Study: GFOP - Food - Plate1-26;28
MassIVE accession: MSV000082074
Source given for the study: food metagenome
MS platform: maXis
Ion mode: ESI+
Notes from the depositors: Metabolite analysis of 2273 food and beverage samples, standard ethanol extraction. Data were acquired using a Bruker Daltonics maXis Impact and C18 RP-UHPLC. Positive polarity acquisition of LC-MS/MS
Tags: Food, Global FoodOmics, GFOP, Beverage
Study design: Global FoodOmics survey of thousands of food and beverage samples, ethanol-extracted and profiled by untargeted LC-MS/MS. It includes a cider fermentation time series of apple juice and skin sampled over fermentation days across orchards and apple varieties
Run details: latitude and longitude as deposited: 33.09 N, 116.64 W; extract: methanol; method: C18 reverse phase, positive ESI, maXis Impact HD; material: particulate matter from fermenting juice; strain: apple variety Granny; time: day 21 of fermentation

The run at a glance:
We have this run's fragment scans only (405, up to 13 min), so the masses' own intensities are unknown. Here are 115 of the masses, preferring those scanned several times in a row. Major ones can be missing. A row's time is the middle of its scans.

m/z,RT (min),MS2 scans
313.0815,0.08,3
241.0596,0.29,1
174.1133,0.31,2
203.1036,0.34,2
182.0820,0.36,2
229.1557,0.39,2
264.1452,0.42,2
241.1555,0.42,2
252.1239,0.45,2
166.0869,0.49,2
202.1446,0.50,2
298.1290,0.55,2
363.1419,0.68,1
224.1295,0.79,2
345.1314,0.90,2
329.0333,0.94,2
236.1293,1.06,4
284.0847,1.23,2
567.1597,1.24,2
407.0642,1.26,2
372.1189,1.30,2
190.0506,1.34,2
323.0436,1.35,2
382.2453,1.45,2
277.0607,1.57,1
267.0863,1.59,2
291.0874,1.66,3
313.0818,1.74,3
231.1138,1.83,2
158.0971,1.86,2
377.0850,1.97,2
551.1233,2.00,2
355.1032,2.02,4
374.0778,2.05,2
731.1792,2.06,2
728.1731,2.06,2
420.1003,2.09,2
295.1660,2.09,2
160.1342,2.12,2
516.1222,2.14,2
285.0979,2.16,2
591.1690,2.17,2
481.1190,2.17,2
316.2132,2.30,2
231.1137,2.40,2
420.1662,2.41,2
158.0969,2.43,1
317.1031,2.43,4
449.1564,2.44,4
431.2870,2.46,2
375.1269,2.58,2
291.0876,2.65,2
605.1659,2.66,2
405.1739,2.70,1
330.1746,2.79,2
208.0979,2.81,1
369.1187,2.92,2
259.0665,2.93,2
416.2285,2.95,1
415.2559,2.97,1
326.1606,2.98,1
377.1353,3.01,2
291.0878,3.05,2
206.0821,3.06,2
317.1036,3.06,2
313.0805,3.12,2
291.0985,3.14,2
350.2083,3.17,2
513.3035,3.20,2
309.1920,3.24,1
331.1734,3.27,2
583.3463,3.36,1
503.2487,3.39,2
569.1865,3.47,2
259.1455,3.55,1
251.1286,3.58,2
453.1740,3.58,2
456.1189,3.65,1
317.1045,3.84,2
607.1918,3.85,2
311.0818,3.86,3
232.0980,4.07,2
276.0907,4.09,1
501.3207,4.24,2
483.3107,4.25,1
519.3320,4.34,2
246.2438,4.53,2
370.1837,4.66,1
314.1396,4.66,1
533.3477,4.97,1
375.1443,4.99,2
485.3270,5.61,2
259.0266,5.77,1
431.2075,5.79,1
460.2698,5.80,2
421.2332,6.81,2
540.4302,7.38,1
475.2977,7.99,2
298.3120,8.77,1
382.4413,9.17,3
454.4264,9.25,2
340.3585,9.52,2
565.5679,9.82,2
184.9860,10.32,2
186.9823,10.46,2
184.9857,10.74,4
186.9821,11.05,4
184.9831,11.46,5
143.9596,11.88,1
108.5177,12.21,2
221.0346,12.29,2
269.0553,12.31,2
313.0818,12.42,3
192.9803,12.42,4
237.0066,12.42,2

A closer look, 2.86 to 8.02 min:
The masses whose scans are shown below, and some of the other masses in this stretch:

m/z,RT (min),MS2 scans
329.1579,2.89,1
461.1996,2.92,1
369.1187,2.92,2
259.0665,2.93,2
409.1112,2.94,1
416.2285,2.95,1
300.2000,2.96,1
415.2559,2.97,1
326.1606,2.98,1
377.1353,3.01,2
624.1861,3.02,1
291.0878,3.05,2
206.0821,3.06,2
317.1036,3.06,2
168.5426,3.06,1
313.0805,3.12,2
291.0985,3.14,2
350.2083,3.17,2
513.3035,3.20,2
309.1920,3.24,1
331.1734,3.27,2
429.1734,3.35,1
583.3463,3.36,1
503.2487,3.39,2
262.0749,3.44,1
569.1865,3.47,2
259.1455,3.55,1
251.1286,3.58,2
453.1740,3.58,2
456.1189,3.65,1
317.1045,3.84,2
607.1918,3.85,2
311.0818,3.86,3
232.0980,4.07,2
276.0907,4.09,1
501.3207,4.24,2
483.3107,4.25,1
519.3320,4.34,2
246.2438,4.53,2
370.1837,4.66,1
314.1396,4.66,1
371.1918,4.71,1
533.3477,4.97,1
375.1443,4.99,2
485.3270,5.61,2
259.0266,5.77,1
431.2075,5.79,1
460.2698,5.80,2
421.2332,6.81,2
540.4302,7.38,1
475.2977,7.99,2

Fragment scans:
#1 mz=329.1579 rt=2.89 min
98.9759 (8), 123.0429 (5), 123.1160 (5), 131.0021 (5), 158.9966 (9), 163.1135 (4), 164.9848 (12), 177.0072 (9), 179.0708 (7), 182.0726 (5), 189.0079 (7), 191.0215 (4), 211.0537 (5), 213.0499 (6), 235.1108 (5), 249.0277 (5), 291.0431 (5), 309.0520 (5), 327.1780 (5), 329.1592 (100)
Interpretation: Ion formula C14H26NaO7+; adduct and structure open. Another ion of the same compound would help confirm this.

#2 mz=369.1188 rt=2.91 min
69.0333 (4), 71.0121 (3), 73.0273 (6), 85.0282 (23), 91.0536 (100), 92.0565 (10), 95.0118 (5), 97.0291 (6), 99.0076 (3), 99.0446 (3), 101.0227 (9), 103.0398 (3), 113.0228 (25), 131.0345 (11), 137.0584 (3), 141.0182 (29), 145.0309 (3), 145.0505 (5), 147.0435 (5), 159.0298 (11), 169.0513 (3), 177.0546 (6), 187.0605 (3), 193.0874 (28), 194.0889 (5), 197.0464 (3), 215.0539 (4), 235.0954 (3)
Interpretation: Ion formula C17H21O9+; adduct and structure open. Likely class: Organooxygen compounds.
Peak assignments: 85.0282 = C4H5O2+ | 91.0536 = C7H7+ | 97.0291 = C5H5O2+ | 101.0227 = C4H5O3+ | 113.0228 = C5H5O3+ | 131.0345 = C5H7O4+ | 141.0182 = C6H5O4+ | 145.0505 = C6H9O4+ | 147.0435 = C9H7O2+ | 159.0298 = C6H7O5+ | 177.0546 = C10H9O3+

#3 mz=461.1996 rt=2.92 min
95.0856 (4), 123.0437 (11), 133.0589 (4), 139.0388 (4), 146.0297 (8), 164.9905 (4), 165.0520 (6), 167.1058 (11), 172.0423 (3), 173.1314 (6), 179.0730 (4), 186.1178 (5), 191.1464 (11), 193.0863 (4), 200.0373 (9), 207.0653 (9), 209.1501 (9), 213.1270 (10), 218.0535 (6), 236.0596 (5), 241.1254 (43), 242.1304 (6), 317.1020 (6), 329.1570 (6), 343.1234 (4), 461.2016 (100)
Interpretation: Ion formula probably C19H34NaO11+. Another ion of the same compound would help confirm this.

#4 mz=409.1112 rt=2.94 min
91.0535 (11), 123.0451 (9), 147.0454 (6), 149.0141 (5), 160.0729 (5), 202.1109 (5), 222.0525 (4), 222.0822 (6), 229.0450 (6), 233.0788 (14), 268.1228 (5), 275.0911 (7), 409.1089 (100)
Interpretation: C17H22NaO10+; most likely C17H22O10 as [M+Na]+. No structure assigned. This scan alone may not settle the call.
Peak assignments: 91.0535 = C7H7+ | 123.0451 = C7H7O2+ | 222.0525 = C11H10O5+• | 233.0788 = C11H14NaO4+ | 275.0911 = C15H15O5+ | 409.1089 = precursor

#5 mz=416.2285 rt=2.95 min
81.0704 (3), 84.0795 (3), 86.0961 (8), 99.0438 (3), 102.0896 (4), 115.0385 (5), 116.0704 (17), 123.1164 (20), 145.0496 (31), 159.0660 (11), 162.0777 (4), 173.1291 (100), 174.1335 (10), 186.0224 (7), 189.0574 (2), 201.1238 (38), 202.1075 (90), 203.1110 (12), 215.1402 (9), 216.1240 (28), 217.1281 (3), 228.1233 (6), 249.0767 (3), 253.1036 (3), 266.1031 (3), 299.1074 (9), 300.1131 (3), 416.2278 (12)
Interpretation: C20H34NO8+; most likely C20H33NO8 as [M+H]+. No structure assigned. This scan alone may not settle the call.
Peak assignments: 86.0961 = C5H12N+ | 115.0385 = C5H7O3+ | 116.0704 = C5H10NO2+ | 123.1164 = C9H15+ | 145.0496 = C6H9O4+ | 159.0660 = C7H11O4+ | 202.1075 = C9H16NO4+ | 216.1240 = C10H18NO4+ | 228.1233 = C11H18NO4+ | 416.2278 = precursor

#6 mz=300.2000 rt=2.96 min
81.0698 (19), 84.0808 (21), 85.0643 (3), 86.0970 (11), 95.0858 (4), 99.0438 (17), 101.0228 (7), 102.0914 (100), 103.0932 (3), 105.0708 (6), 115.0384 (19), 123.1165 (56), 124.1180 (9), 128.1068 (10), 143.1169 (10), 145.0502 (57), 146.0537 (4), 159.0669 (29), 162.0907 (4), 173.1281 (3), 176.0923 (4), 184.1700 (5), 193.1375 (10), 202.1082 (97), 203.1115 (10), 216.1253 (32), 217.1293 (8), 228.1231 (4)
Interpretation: Probably not a sample metabolite as such: magnesium adduct ion, MgC12H31NO4Na+.

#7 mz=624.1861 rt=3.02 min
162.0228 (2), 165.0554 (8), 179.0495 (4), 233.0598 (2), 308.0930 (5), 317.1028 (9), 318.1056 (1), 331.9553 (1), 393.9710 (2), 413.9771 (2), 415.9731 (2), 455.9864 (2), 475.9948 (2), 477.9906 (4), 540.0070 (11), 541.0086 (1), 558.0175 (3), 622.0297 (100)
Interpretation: Ion formula probably C27H34N3O12S+. Much of the strong signal is not assigned to this ion.

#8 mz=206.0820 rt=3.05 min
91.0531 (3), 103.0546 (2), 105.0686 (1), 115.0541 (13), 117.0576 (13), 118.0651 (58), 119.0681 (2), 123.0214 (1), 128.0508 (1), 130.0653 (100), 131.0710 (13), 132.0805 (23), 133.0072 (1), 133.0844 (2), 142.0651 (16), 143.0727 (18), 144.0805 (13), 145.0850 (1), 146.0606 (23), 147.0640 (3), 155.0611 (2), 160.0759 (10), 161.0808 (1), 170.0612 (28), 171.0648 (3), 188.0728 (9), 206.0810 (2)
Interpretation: Putatively Indolelactic acid (C11H11NO3, [M+H]+): O=C(O)C(O)Cc1c[nH]c2ccccc12 A positional isomer or stereoisomer could give the same spectrum. Class: Organoheterocyclic compounds / Indoles and derivatives.
Peak assignments: 103.0546 = C8H7+ | 115.0541 = C9H7+ (C2H5NO3 lost) | 117.0576 = C8H7N+• | 118.0651 = C8H8N+ (*c1c[nH]c2ccccc12) | 130.0653 = C9H8N+ indolylmethyl (quinolinium) | 132.0805 = C9H10N+ (*Cc1c[nH]c2ccccc12) | 142.0651 = C10H8N+ (CH2O2 + H2O lost) | 143.0727 = C10H9N+• | 144.0805 = C10H10N+ (CH2O3 lost) | 146.0606 = C9H8NO+ (C2H4O2 lost) | 160.0759 = C10H10NO+ (CH2O2 lost) | 170.0612 = C11H8NO+ (2 H2O lost) | 206.0810 = precursor

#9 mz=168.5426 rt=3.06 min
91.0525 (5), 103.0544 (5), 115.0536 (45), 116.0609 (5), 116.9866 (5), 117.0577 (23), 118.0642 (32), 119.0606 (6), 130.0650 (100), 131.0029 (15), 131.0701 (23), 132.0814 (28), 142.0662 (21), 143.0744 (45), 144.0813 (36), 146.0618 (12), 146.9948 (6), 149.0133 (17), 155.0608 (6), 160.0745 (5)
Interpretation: No confident formula. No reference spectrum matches.

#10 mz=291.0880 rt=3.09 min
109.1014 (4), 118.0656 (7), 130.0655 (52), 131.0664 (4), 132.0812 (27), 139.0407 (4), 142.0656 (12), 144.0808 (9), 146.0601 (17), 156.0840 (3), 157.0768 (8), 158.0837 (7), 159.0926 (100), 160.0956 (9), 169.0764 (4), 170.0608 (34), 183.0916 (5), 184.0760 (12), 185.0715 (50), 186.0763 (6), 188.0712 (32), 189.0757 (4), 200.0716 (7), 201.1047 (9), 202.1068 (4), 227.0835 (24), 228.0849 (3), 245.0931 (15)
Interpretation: Probably not a sample metabolite as such: calcium adduct ion, CaC9H19N2O6+.

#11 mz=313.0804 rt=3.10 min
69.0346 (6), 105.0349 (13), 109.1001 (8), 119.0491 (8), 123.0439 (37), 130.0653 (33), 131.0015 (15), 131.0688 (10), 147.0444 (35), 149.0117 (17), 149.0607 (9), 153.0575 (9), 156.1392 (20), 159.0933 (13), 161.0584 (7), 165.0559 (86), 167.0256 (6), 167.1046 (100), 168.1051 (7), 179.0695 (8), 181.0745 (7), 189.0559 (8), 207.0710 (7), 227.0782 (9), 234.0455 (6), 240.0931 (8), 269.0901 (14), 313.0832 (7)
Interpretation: Ion formula probably C14H14N2NaO5+. Another ion of the same compound would help confirm this.
Peak assignments: 119.0491 = C8H7O+ | 123.0439 = C7H7O2+ | 130.0653 = C9H8N+ | 147.0444 = C9H7O2+ | 149.0607 = C9H9O2+ | 161.0584 = C8H10NaO2+ | 165.0559 = C10H8NNa+• | 179.0695 = C10H11O3+ | 181.0745 = C10H10N2Na+ | 269.0901 = C13H14N2NaO3+ (CO2 lost) | 313.0832 = precursor

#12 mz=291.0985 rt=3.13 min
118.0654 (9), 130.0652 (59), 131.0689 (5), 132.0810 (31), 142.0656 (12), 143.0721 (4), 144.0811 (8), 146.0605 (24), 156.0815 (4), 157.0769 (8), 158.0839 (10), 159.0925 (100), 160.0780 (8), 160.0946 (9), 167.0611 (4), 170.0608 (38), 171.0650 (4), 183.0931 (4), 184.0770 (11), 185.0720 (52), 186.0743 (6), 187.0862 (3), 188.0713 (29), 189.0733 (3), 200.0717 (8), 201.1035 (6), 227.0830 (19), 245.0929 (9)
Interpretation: Tentatively Malonyltryptophan, O=C(O)CC(=O)NC(Cc1c[nH]c2ccccc12)C(=O)O (C14H14N2O5, [M+H]+). Likely class: Carboxylic acids and derivatives.
Ranked candidates for C14H14N2O5 [M+H]+: Malonyltryptophan, O=C(O)CC(=O)NC(Cc1c[nH]c2ccccc12)C(=O)O: 0.67 | not listed: 0.33
Peak assignments: 118.0654 = C8H8N+ | 130.0652 = C9H8N+ | 132.0810 = C9H10N+ | 142.0656 = C10H8N+ | 144.0811 = C10H10N+ | 146.0605 = C9H8NO+ | 157.0769 = C10H9N2+ | 159.0925 = C10H11N2+ | 170.0608 = C11H8NO+ | 185.0720 = C11H9N2O+ | 188.0713 = C11H10NO2+ | 200.0717 = C12H10NO2+ (C2H5NO3 lost) | 201.1035 = C12H13N2O+ (C2H2O4 lost) | 245.0929 = C13H13N2O3+ (CH2O2 lost)

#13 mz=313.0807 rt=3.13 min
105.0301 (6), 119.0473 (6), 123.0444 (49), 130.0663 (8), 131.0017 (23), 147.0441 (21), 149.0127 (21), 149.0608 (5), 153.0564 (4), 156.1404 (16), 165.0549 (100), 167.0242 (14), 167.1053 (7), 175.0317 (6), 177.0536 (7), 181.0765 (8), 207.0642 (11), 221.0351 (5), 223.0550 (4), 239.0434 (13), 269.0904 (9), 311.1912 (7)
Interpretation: Elutes with scan 12, and together they fit one molecule, C14H14N2O5, as [M+H]+ there and [M+Na]+ here. So this ion is probably C14H14N2NaO5+.
Peak assignments: 105.0301 = C2H5N2O3+ | 119.0473 = C6H8NaO+ | 123.0444 = C7H7O2+ | 130.0663 = C9H8N+ | 147.0441 = C9H7O2+ | 149.0608 = C9H9O2+ | 165.0549 = C9H9O3+ | 181.0765 = C12H9N2+ | 239.0434 = C11H8N2NaO3+ (C3H6O2 lost) | 269.0904 = C13H14N2NaO3+ (CO2 lost)

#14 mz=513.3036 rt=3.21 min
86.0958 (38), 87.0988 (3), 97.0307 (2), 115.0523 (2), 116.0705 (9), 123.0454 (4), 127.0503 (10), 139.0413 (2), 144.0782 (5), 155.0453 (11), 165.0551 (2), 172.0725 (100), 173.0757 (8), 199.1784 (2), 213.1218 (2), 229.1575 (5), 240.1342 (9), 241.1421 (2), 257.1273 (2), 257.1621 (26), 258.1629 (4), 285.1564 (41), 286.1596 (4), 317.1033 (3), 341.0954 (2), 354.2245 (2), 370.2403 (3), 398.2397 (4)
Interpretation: C23H41N6O7+; most likely C23H40N6O7 as [M+H]+. No structure assigned. Likely class: Polypeptides.
Peak assignments: 86.0958 = C5H12N+ | 116.0705 = C5H10NO2+ | 127.0503 = C5H7N2O2+ | 155.0453 = C6H7N2O3+ | 172.0725 = C6H10N3O3+ | 240.1342 = C11H18N3O3+ | 285.1564 = C12H21N4O4+

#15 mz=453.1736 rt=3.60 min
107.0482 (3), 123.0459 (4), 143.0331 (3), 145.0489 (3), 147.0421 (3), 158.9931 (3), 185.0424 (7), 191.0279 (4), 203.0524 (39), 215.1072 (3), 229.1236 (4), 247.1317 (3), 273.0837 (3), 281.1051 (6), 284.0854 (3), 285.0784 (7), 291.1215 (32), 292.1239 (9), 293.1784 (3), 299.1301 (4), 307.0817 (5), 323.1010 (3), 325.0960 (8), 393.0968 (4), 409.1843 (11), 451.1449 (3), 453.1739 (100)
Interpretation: C20H30NaO10+; most likely C20H30O10 as [M+Na]+. No structure assigned.
Peak assignments: 143.0331 = C6H7O4+ | 145.0489 = C6H9O4+ | 147.0421 = C7H8NaO2+ | 158.9931 = C5H3O6+ | 185.0424 = C6H10NaO5+ | 203.0524 = C6H12NaO6+ | 215.1072 = C14H15O2+ | 229.1236 = C15H17O2+ | 247.1317 = C13H20NaO3+ | 291.1215 = C14H20NaO5+ | 409.1843 = C19H30NaO8+ (CO2 lost) | 453.1739 = precursor

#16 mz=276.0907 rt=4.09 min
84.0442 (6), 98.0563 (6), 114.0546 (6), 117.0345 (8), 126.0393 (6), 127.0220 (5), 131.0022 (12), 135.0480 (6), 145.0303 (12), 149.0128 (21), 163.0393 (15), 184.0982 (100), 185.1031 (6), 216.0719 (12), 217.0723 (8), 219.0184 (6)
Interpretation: By mass alone: 114.0546 C5H8NO2+, 84.0442 C4H6NO+. No confident formula. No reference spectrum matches.

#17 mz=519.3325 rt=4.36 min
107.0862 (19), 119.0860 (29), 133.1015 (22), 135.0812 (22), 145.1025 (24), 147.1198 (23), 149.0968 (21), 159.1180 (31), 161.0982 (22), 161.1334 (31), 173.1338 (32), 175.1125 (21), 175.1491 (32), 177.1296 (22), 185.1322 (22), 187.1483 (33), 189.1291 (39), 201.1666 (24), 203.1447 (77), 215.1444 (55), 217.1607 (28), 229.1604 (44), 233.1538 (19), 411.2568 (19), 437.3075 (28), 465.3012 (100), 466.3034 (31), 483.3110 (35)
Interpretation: Ion formula C30H47O7+; adduct and structure open. Another ion of the same compound would help confirm this.
Peak assignments: 107.0862 = C8H11+ | 119.0860 = C9H11+ | 133.1015 = C10H13+ | 135.0812 = C9H11O+ | 149.0968 = C10H13O+ | 159.1180 = C12H15+ | 161.1334 = C12H17+ | 175.1125 = C12H15O+ | 175.1491 = C13H19+ | 185.1322 = C14H17+ | 187.1483 = C14H19+ | 233.1538 = C15H21O2+ | 437.3075 = C29H41O3+ | 465.3012 = C30H41O4+ (3 H2O lost) | 483.3110 = C30H43O5+ (2 H2O lost)

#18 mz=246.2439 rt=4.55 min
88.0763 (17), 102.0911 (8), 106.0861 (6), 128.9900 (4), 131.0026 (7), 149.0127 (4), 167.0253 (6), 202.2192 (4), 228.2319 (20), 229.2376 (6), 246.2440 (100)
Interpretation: Ion formula C14H32NO2+; adduct and structure open.
Peak assignments: 228.2319 = C14H30NO+ (H2O lost) | 246.2440 = precursor

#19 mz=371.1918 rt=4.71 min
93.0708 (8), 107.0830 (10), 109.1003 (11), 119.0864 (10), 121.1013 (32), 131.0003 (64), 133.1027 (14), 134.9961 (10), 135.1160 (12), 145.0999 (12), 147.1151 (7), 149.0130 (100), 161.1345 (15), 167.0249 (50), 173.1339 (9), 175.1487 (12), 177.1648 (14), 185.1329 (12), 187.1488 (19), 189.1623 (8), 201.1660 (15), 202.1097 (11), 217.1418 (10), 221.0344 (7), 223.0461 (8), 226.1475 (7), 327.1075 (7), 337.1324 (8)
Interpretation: By mass alone: 121.1013 C9H13+, 119.0864 C9H11+. No confident formula. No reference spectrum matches.

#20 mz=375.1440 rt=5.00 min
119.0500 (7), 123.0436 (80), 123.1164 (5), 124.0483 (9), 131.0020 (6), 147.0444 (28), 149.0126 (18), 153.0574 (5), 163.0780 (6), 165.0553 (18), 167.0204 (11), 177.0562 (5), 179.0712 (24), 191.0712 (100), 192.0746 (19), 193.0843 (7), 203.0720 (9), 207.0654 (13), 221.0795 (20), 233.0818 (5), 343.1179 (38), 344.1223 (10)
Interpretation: C20H23O7+; most likely C20H22O7 as [M+H]+. No structure assigned.
Peak assignments: 119.0500 = C8H7O+ | 123.0436 = C7H7O2+ | 123.1164 = C9H15+ | 147.0444 = C9H7O2+ | 165.0553 = C9H9O3+ | 179.0712 = C10H11O3+ | 191.0712 = C11H11O3+ | 207.0654 = C11H11O4+ | 233.0818 = C13H13O4+ | 343.1179 = C19H19O6+ (CH4O lost)

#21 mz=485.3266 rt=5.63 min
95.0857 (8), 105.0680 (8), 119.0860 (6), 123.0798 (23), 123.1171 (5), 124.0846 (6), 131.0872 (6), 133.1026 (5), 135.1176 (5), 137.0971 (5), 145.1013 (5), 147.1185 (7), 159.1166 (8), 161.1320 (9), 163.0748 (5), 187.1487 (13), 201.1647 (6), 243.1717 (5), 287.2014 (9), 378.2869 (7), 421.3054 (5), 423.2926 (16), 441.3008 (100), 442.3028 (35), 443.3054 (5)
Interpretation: Ion formula C30H45O5+; adduct and structure open.
Ranked candidates for C30H44O5 [M+H]+: CC1(C(=O)O)CCC2(C)CCC3(C)C(=CC(=O)C4C5(C)CCC(=O)OC(C)(C)C5CCC43C)C2C1: 0.09 | CC1(C(=O)O)CCC2(C)CCC3(C)C(CC(=O)C4C5(C)C=C(O)C(=O)C(C)(C)C5CCC43C)C2C1: 0.05 | not listed: 0.86
Peak assignments: 95.0857 = C7H11+ | 119.0860 = C9H11+ | 123.0798 = C8H11O+ | 123.1171 = C9H15+ | 135.1176 = C10H15+ | 137.0971 = C9H13O+ | 145.1013 = C11H13+ | 159.1166 = C12H15+ | 161.1320 = C12H17+ | 163.0748 = C10H11O2+ | 187.1487 = C14H19+ | 201.1647 = C15H21+ | 287.2014 = C19H27O2+ | 441.3008 = C28H41O4+ (C2H4O lost)

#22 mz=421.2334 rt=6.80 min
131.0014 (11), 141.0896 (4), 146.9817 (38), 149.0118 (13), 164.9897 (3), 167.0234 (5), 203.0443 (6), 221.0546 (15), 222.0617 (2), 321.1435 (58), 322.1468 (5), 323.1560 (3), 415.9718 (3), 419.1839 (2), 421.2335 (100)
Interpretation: Putatively Tri(butoxyethyl)phosphate (C18H39O7P, [M+Na]+): CCCCOCCOP(=O)(OCCOCCCC)OCCOCCCC. Compound class: Organic acids and derivatives > Organic phosphoric acids and derivatives.
Peak assignments: 141.0896 = C6H14NaO2+ | 146.9817 = C2H5NaO4P+ | 203.0443 = C6H13NaO4P+ | 221.0546 = C6H15NaO5P+ | 321.1435 = C12H27NaO6P+ | 421.2335 = precursor

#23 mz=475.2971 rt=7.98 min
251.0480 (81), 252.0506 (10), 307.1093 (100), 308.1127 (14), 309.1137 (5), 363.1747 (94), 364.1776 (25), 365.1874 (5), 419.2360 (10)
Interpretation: C28H44O4P+; most likely C28H43O4P as [M+H]+. No structure assigned. Likely class: Organic phosphoric acids and derivatives.
Peak assignments: 251.0480 = C12H12O4P+ | 307.1093 = C16H20O4P+ | 365.1874 = C20H30O4P+ | 419.2360 = C24H36O4P+ (C4H8 lost)

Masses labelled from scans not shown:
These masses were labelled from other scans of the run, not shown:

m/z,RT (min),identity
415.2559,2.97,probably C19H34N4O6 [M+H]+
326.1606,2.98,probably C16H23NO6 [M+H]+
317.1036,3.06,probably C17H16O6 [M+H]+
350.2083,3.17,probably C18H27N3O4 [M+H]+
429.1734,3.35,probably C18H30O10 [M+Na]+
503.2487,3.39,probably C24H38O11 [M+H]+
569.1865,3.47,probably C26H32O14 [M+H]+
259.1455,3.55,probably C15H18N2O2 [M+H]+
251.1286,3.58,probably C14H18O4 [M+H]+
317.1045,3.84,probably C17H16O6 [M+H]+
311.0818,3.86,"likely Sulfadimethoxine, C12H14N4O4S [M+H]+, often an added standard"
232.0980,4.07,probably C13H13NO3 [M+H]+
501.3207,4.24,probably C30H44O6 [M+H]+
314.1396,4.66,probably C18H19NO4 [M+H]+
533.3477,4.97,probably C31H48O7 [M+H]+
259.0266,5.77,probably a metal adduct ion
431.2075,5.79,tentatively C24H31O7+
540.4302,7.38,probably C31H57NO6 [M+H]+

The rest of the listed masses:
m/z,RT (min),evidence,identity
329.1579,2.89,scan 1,probably C14H26NaO7+
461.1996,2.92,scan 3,tentatively C19H34NaO11+
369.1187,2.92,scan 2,C17H21O9+
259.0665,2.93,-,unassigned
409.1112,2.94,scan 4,probably C17H22O10 [M+Na]+
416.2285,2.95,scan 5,probably C20H33NO8 [M+H]+
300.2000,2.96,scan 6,probably a magnesium adduct ion
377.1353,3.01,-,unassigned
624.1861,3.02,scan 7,tentatively C27H34N3O12S+ (the spectrum may be mixed)
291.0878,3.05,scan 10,probably a calcium adduct ion
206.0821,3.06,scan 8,"putatively Indolelactic acid, C11H11NO3 [M+H]+"
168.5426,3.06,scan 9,unassigned
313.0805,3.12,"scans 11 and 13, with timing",probably [M+Na]+ of the molecule that gives 291.0985 (tentatively Malonyltryptophan)
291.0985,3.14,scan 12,"tentatively Malonyltryptophan, C14H14N2O5 [M+H]+"
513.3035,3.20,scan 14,probably C23H40N6O7 [M+H]+
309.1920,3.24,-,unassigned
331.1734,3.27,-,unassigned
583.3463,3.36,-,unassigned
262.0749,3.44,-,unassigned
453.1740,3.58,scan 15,probably C20H30O10 [M+Na]+
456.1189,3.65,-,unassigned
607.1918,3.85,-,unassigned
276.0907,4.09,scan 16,unassigned
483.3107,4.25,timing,probably [M+H-H2O]+ of the molecule that gives 501.3207 (C30H44O6)
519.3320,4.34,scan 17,probably C30H47O7+
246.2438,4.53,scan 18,C14H32NO2+
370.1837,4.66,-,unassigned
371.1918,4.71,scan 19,unassigned
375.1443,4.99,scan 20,probably C20H22O7 [M+H]+
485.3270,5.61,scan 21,C30H45O5+
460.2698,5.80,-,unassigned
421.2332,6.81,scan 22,"putatively Tri(butoxyethyl)phosphate, C18H39O7P [M+Na]+, usually a lab contaminant"
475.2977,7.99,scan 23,probably C28H43O4P [M+H]+

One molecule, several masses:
- At 3.14 min, 2 masses probably come from one molecule, tentatively Malonyltryptophan (C14H14N2O5): 291.0985 [M+H]+ and 313.0805 [M+Na]+.
- At 4.24 min, 2 masses probably come from one molecule, C30H44O6: 501.3207 [M+H]+ and 483.3107 [M+H-H2O]+.